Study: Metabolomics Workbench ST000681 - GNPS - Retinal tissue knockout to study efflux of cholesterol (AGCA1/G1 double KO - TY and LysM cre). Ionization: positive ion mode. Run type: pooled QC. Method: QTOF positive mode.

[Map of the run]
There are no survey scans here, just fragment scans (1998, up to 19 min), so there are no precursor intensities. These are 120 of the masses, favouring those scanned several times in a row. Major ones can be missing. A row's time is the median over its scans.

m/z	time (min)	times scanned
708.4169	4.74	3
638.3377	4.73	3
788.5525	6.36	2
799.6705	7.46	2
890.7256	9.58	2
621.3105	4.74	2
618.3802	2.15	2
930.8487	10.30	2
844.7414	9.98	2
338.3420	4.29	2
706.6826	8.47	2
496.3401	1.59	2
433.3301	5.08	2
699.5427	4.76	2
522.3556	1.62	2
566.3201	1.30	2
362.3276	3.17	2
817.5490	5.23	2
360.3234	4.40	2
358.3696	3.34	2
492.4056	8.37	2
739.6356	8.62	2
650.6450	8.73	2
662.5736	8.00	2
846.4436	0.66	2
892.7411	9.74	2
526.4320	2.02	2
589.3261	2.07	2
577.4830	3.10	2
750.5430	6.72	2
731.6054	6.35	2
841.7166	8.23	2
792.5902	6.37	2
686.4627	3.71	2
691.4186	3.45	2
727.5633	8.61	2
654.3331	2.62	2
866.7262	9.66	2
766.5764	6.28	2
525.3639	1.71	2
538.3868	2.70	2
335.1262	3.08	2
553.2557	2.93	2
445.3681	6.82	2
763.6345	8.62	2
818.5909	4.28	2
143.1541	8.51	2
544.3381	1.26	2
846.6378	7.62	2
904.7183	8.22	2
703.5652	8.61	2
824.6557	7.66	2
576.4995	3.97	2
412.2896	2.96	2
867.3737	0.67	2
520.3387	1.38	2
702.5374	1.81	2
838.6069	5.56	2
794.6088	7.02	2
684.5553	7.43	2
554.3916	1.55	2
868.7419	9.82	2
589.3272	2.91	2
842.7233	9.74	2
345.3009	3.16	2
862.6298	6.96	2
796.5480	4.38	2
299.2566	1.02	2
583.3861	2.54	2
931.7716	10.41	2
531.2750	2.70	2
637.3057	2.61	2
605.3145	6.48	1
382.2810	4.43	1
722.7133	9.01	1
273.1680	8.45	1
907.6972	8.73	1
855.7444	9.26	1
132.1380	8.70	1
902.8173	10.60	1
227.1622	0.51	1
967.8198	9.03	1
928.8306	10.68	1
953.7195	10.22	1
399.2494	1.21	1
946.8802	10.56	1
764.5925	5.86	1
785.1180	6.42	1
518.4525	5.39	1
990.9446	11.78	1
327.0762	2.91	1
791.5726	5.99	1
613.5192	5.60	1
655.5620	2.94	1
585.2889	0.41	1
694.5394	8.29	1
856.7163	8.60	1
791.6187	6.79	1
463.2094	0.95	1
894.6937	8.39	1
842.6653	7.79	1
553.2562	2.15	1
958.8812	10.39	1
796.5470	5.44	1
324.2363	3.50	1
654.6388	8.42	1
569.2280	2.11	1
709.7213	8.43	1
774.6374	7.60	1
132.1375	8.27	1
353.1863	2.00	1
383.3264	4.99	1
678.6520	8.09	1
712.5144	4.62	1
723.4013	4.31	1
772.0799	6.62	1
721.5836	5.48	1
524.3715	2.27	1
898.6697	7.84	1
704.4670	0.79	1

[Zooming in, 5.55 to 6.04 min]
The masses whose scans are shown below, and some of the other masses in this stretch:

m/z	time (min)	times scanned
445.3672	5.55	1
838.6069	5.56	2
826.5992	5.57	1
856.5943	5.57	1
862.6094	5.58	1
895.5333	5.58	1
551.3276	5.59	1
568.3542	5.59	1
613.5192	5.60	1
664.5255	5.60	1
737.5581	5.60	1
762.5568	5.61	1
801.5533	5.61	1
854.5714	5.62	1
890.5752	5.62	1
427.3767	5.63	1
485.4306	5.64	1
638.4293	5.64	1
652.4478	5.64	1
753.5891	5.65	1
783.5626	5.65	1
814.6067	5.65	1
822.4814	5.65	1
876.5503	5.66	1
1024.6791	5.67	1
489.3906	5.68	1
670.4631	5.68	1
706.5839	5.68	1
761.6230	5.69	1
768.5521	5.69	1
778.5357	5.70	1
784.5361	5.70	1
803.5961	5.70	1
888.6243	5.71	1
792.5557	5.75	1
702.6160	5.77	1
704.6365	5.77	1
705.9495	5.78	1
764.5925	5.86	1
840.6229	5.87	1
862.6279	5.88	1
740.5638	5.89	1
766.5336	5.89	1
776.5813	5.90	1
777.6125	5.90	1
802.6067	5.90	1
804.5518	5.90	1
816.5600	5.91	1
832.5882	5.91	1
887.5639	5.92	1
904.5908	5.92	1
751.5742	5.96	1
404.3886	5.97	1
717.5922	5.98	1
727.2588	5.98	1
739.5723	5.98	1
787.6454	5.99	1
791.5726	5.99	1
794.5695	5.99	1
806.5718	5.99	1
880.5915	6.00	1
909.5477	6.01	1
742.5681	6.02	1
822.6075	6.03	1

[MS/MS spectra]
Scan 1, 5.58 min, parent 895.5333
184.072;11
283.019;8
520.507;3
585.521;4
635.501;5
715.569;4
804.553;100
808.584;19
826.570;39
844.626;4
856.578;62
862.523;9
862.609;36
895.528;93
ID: Best ion formula, uncertain: C46H81NaO13P+.

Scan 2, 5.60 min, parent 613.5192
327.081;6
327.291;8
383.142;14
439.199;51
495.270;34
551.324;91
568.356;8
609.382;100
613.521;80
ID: Best ion formula, uncertain: C40H69O4+. A better scan would help confirm this. Much of the strong signal is not assigned to this ion.

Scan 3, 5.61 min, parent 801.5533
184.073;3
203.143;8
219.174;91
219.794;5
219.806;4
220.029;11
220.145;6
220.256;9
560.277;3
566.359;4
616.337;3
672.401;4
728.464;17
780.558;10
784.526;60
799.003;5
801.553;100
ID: Tentatively Irganox 3114, CC(C)(C)c1cc(Cn2c(=O)n(Cc3cc(C(C)(C)C)c(O)c(C(C)(C)C)c3)c(=O)n(Cc3cc(C(C)(C)C)c(O)c(C(C)(C)C)c3)c2=O)cc(C(C)(C)C)c1O (C48H69N3O6, [M+NH4]+). (p = 0.66). Likely class: Benzene and substituted derivatives.
Peaks:
801.553 precursor
784.526 C48H70N3O6+ (loss of NH3)
728.464 C44H62N3O6+ (loss of C4H11N)
672.401 C40H54N3O6+
219.174 C15H23O+
203.143 C14H19O+
Ranked candidates for C48H69N3O6 [M+NH4]+:
Irganox 3114, CC(C)(C)c1cc(Cn2c(=O)n(Cc3cc(C(C)(C)C)c(O)c(C(C)(C)C)c3)c(=O)n(Cc3cc(C(C)(C)C)c(O)c(C(C)(C)C)c3)c2=O)cc(C(C)(C)C)c1O (0.66)
none of these (0.34)

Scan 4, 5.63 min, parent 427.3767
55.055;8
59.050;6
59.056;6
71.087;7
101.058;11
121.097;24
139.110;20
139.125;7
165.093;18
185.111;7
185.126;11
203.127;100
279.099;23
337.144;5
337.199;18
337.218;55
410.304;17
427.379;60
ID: Best ion formula, uncertain: C26H51O4+. A better scan would help confirm this.

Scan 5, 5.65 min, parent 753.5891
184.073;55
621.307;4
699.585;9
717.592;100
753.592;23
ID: Best ion formula, uncertain: C43H82N2O6P+.

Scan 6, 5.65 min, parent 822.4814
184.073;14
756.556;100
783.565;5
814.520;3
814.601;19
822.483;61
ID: Elutes with scan 3, and the two masses fit one molecule, C48H69N3O6, as [M+NH4]+ there and [M+K]+ here. The ion is then C48H69KN3O6+.

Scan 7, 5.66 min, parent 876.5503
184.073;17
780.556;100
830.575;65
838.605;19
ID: Best ion formula, uncertain: C50H80NNaO8P+. This ion alone may not settle the call.

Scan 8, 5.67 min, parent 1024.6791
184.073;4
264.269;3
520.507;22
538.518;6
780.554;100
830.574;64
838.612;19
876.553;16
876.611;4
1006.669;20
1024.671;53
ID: Likely formula C52H97NO18 ([M+H]+, ion C52H98NO18+). (p = 0.71).
Peaks:
1024.671 precursor
1006.669 C52H96NO17+ (loss of H2O)
876.553 C41H82NO18+
838.612 C48H86O11+•
830.574 C45H82O13+•
Ranked candidates for C52H97NO18 [M+H]+:
CCCCCCCCCCCCCC=CC(O)C(COC1OC(CO)C(OC2OC(CO)C(OC3OC(CO)C(O)C(O)C3O)C(O)C2O)C(O)C1O)NC(=O)CCCCCCCCCCCCCCC (0.29)
CCCCCCCCCCCCCC=CC(O)C(COC1OC(COC2OC(COC3OC(CO)C(O)C(O)C3O)C(O)C(O)C2O)C(O)C(O)C1O)NC(=O)CCCCCCCCCCCCCCC (0.05)
none of these (0.66)

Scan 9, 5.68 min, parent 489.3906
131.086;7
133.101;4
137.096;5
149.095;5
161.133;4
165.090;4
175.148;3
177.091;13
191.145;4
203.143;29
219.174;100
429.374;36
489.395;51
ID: Best ion formula, uncertain: C31H53O4+. (p = 0.59).
Peaks:
489.395 precursor
429.374 C29H49O2+ (loss of C2H4O2)
219.174 C15H23O+
203.143 C14H19O+
177.091 C11H13O2+
165.090 C10H13O2+
161.133 C12H17+
149.095 C10H13O+
137.096 C9H13O+
133.101 C10H13+
131.086 C10H11+

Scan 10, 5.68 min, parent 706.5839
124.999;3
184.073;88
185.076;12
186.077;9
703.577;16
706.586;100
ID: Formula candidates: C38H81N3O6P+ 0.16. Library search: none.

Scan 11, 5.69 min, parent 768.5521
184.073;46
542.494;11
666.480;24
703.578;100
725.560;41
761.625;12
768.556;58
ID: Best ion formula, uncertain: C43H79NO8P+.

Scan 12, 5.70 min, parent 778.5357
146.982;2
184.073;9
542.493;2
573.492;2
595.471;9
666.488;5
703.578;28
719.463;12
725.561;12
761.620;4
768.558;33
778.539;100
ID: Best ion formula, uncertain: C44H77NO8P+. A better scan would help confirm this.

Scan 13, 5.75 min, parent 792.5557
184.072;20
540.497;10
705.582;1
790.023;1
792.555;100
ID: Likely formula C45H78NO8P ([M+H]+, ion C45H79NO8P+). (p = 0.81). Likely class: Glycerophospholipids.
Peaks:
792.555 precursor
540.497 C33H66NO4+
184.072 C5H15NO4P+

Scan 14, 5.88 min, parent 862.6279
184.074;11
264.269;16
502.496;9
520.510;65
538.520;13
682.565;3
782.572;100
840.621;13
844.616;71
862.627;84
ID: A weak lead: Hex2Cer 34:1;O2, C46H87NO13, [M+H]+. (p = 0.63).
Peaks:
862.627 precursor
844.616 C46H86NO12+ (loss of H2O)
782.572 C44H80NO10+
538.520 C34H68NO3+
520.510 C34H66NO2+
502.496 C34H64NO+
264.269 C18H34N+

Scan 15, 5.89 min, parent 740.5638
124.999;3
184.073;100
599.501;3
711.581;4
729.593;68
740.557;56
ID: Lipid: PC O-34:4 (C42H78NO7P, [M+H]+).
Peaks:
740.557 precursor
184.073 C5H15NO4P+

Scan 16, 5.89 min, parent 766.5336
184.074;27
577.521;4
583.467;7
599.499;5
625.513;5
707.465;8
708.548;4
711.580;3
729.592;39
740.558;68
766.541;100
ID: Best ion formula, uncertain: C41H78NNaO8P+. A better scan would help confirm this.

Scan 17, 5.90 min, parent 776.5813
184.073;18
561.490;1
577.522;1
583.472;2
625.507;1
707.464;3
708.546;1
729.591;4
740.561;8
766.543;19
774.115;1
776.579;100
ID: Best ion formula, uncertain: C42H83NO9P+. A better scan would help confirm this. (p = 0.85).
Peaks:
776.579 precursor
740.561 C42H79NO7P+ (loss of 2 H2O)
184.073 C5H15NO4P+

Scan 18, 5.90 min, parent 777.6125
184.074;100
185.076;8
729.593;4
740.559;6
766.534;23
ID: Likely the lipid PC 34:1 (C42H82NO8P, [M+NH4]+). (p = 0.80).
Peaks:
184.074 C5H15NO4P+

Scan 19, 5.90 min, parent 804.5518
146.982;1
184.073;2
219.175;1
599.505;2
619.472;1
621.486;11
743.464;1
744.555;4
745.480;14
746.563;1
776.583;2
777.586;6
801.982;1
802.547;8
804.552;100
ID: Comes out with scan 18, and the two masses fit one molecule, C42H82NO8P, as [M+NH4]+ there and [M+2Na-H]+ here. Going by this scan only: Composition C44H80NNaO8P+; not identified further. (p = 0.99). Likely class: Glycerophospholipids.
Peaks:
745.480 C41H71NaO8P+ (loss of C3H9N)
599.505 C39H67O4+
219.175 C15H23O+
146.982 C2H5NaO4P+

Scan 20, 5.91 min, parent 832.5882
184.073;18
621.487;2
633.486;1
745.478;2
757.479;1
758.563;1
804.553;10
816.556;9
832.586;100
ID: PC 40:7, C48H82NO8P, [M+H]+; phosphatidylcholine by its class-specific fragments. Only the total of carbons and double bonds is known.
Peaks:
832.586 precursor
816.556 C47H79NO8P+ (loss of CH4)
804.553 C46H79NO8P+ (loss of C2H4)
745.478 C43H70O8P+ (loss of C5H13N)
184.073 C5H15NO4P+

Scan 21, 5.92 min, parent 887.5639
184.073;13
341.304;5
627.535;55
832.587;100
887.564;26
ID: Best ion formula, uncertain: C47H84O13P+. A better scan would help confirm this.

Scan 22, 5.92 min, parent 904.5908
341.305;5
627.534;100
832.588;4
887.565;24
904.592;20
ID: Likely formula C47H83O13P ([M+NH4]+, ion C47H87NO13P+). (p = 0.99). Likely class: Glycerophospholipids.
Peaks:
904.592 precursor
887.565 C47H84O13P+ (loss of NH3)
627.534 C41H71O4+
341.305 C21H41O3+

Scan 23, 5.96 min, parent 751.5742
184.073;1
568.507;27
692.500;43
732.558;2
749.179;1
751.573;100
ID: Lipid SM 36:2;O2 (C41H81N2O6P, [M+Na]+); chains and positions are not fixed. (p = 0.96).
Peaks:
751.573 precursor
692.500 C38H72NNaO6P+ (loss of C3H9N)

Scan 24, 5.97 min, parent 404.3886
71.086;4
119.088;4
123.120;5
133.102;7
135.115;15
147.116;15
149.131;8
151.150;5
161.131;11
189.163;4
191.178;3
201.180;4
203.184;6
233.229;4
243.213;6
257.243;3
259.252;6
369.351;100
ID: Mass differences fit H2O + NH3 to 369.351. Fragments with one fitting formula: 147.116 C11H15+. Formula candidates: C27H50NO+ 0.32. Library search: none.

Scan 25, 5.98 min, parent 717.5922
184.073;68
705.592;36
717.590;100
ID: Lipid SM 35:1;O2 (C40H81N2O6P, [M+H]+); chains and positions are not fixed. (p = 0.99).
Peaks:
717.590 precursor
184.073 C5H15NO4P+

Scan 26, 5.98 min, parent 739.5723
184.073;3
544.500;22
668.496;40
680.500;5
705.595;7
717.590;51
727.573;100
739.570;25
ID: Appears at about the same time as scan 25, and the two masses fit one molecule, C40H81N2O6P, as [M+H]+ there and [M+Na]+ here. A weak lead: SM 35:1;O2, C40H81N2O6P, [M+Na]+. (p = 0.59).
Peaks:
739.570 precursor
680.500 C37H72NNaO6P+ (loss of C3H9N)
668.496 C36H72NNaO6P+ (loss of C4H9N)

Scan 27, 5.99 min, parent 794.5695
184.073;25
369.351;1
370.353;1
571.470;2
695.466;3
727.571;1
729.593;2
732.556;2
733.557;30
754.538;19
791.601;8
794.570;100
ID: Composition C45H81NO8P+; not identified further. (p = 0.91). Likely class: Glycerophospholipids. A better scan would help confirm this.
Peaks:
794.570 precursor
754.538 C42H77NO8P+ (loss of C3H4)
571.470 C37H63O4+
184.073 C5H15NO4P+

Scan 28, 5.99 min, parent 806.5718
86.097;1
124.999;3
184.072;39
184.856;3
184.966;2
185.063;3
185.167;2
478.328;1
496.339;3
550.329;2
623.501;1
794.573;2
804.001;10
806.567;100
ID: Level 3: PC 38:6 | C46H80NO8P | [M+H]+.
Peaks:
806.567 precursor
184.072 C5H15NO4P+
124.999 C2H6O4P+

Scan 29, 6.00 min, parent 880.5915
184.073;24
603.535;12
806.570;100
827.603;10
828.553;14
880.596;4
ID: Best ion formula, uncertain: C45H87NO13P+. A better scan would help confirm this.

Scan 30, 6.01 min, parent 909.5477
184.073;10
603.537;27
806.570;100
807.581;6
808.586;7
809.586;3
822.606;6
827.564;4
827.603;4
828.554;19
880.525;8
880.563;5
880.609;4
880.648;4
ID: Best ion formula, uncertain: C47H83NaO13P+. This ion alone may not settle the call.

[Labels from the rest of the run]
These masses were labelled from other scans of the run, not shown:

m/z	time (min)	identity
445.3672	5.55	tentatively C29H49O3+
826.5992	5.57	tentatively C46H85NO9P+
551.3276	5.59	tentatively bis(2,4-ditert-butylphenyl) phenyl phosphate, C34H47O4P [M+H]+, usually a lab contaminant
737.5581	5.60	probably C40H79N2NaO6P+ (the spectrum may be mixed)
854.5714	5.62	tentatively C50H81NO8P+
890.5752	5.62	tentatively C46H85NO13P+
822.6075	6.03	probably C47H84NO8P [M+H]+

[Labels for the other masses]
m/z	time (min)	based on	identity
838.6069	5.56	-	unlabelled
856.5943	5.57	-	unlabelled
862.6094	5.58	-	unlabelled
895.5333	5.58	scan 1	tentatively C46H81NaO13P+
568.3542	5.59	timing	probably [M+NH4]+ of the molecule that gives 551.3276 (tentatively bis(2,4-ditert-butylphenyl) phenyl phosphate), usually a lab contaminant
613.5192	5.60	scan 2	tentatively C40H69O4+ (the spectrum may be mixed)
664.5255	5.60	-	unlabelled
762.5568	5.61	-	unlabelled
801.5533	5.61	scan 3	tentatively Irganox 3114, C48H69N3O6 [M+NH4]+, usually a lab contaminant
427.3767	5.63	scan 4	tentatively C26H51O4+
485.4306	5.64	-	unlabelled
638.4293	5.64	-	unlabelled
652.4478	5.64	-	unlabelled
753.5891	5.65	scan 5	tentatively C43H82N2O6P+
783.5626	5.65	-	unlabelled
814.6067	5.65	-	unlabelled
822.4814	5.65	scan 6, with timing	probably [M+K]+ of the molecule that gives 801.5533 (tentatively Irganox 3114), usually a lab contaminant
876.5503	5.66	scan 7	tentatively C50H80NNaO8P+
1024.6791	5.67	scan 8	probably C52H97NO18 [M+H]+
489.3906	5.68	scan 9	tentatively C31H53O4+
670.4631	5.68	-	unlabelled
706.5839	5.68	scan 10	unlabelled
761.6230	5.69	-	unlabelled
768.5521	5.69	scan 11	tentatively C43H79NO8P+
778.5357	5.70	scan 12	tentatively C44H77NO8P+
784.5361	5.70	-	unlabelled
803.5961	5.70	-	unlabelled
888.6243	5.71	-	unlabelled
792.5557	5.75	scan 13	probably C45H78NO8P [M+H]+
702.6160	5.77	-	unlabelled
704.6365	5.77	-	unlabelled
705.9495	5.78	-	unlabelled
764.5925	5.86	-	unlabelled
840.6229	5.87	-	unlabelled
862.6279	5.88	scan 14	tentatively Hex2Cer 34:1;O2, C46H87NO13 [M+H]+
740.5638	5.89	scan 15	PC O-34:4, C42H78NO7P [M+H]+
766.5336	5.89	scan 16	tentatively C41H78NNaO8P+
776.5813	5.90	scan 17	tentatively C42H83NO9P+
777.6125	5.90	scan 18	likely PC 34:1, C42H82NO8P [M+NH4]+
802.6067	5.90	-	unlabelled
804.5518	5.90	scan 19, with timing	C44H80NNaO8P+, though it may just be [M+2Na-H]+ of the molecule that gives 777.6125 (likely PC 34:1)
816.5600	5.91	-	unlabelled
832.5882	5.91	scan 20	PC 40:7, C48H82NO8P [M+H]+
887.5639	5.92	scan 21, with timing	probably [M+H]+ of the molecule that gives 904.5908 (C47H83O13P)
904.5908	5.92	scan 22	probably C47H83O13P [M+NH4]+
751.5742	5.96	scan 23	SM 36:2;O2, C41H81N2O6P [M+Na]+
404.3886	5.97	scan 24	unlabelled
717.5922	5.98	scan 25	SM 35:1;O2, C40H81N2O6P [M+H]+
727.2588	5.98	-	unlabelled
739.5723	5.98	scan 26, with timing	probably [M+Na]+ of the molecule that gives 717.5922 (SM 35:1;O2)
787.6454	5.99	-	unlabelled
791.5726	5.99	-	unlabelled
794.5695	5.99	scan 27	probably C45H81NO8P+
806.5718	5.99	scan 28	PC 38:6, C46H80NO8P [M+H]+
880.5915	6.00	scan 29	tentatively C45H87NO13P+
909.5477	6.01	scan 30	tentatively C47H83NaO13P+
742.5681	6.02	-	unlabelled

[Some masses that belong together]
- At 5.59 min, 2 masses probably come from one molecule, tentatively bis(2,4-ditert-butylphenyl) phenyl phosphate (C34H47O4P), usually a lab contaminant: 551.3276 [M+H]+ and 568.3542 [M+NH4]+.
- At 5.61 min, 2 masses probably come from one molecule, tentatively Irganox 3114 (C48H69N3O6), usually a lab contaminant: 801.5533 [M+NH4]+ and 822.4814 [M+K]+.
- At 5.92 min, 2 masses probably come from one molecule, C47H83O13P: 904.5908 [M+NH4]+ and 887.5639 [M+H]+.
- At 5.98 min, 2 masses probably come from one molecule, SM 35:1;O2 (C40H81N2O6P): 717.5922 [M+H]+ and 739.5723 [M+Na]+.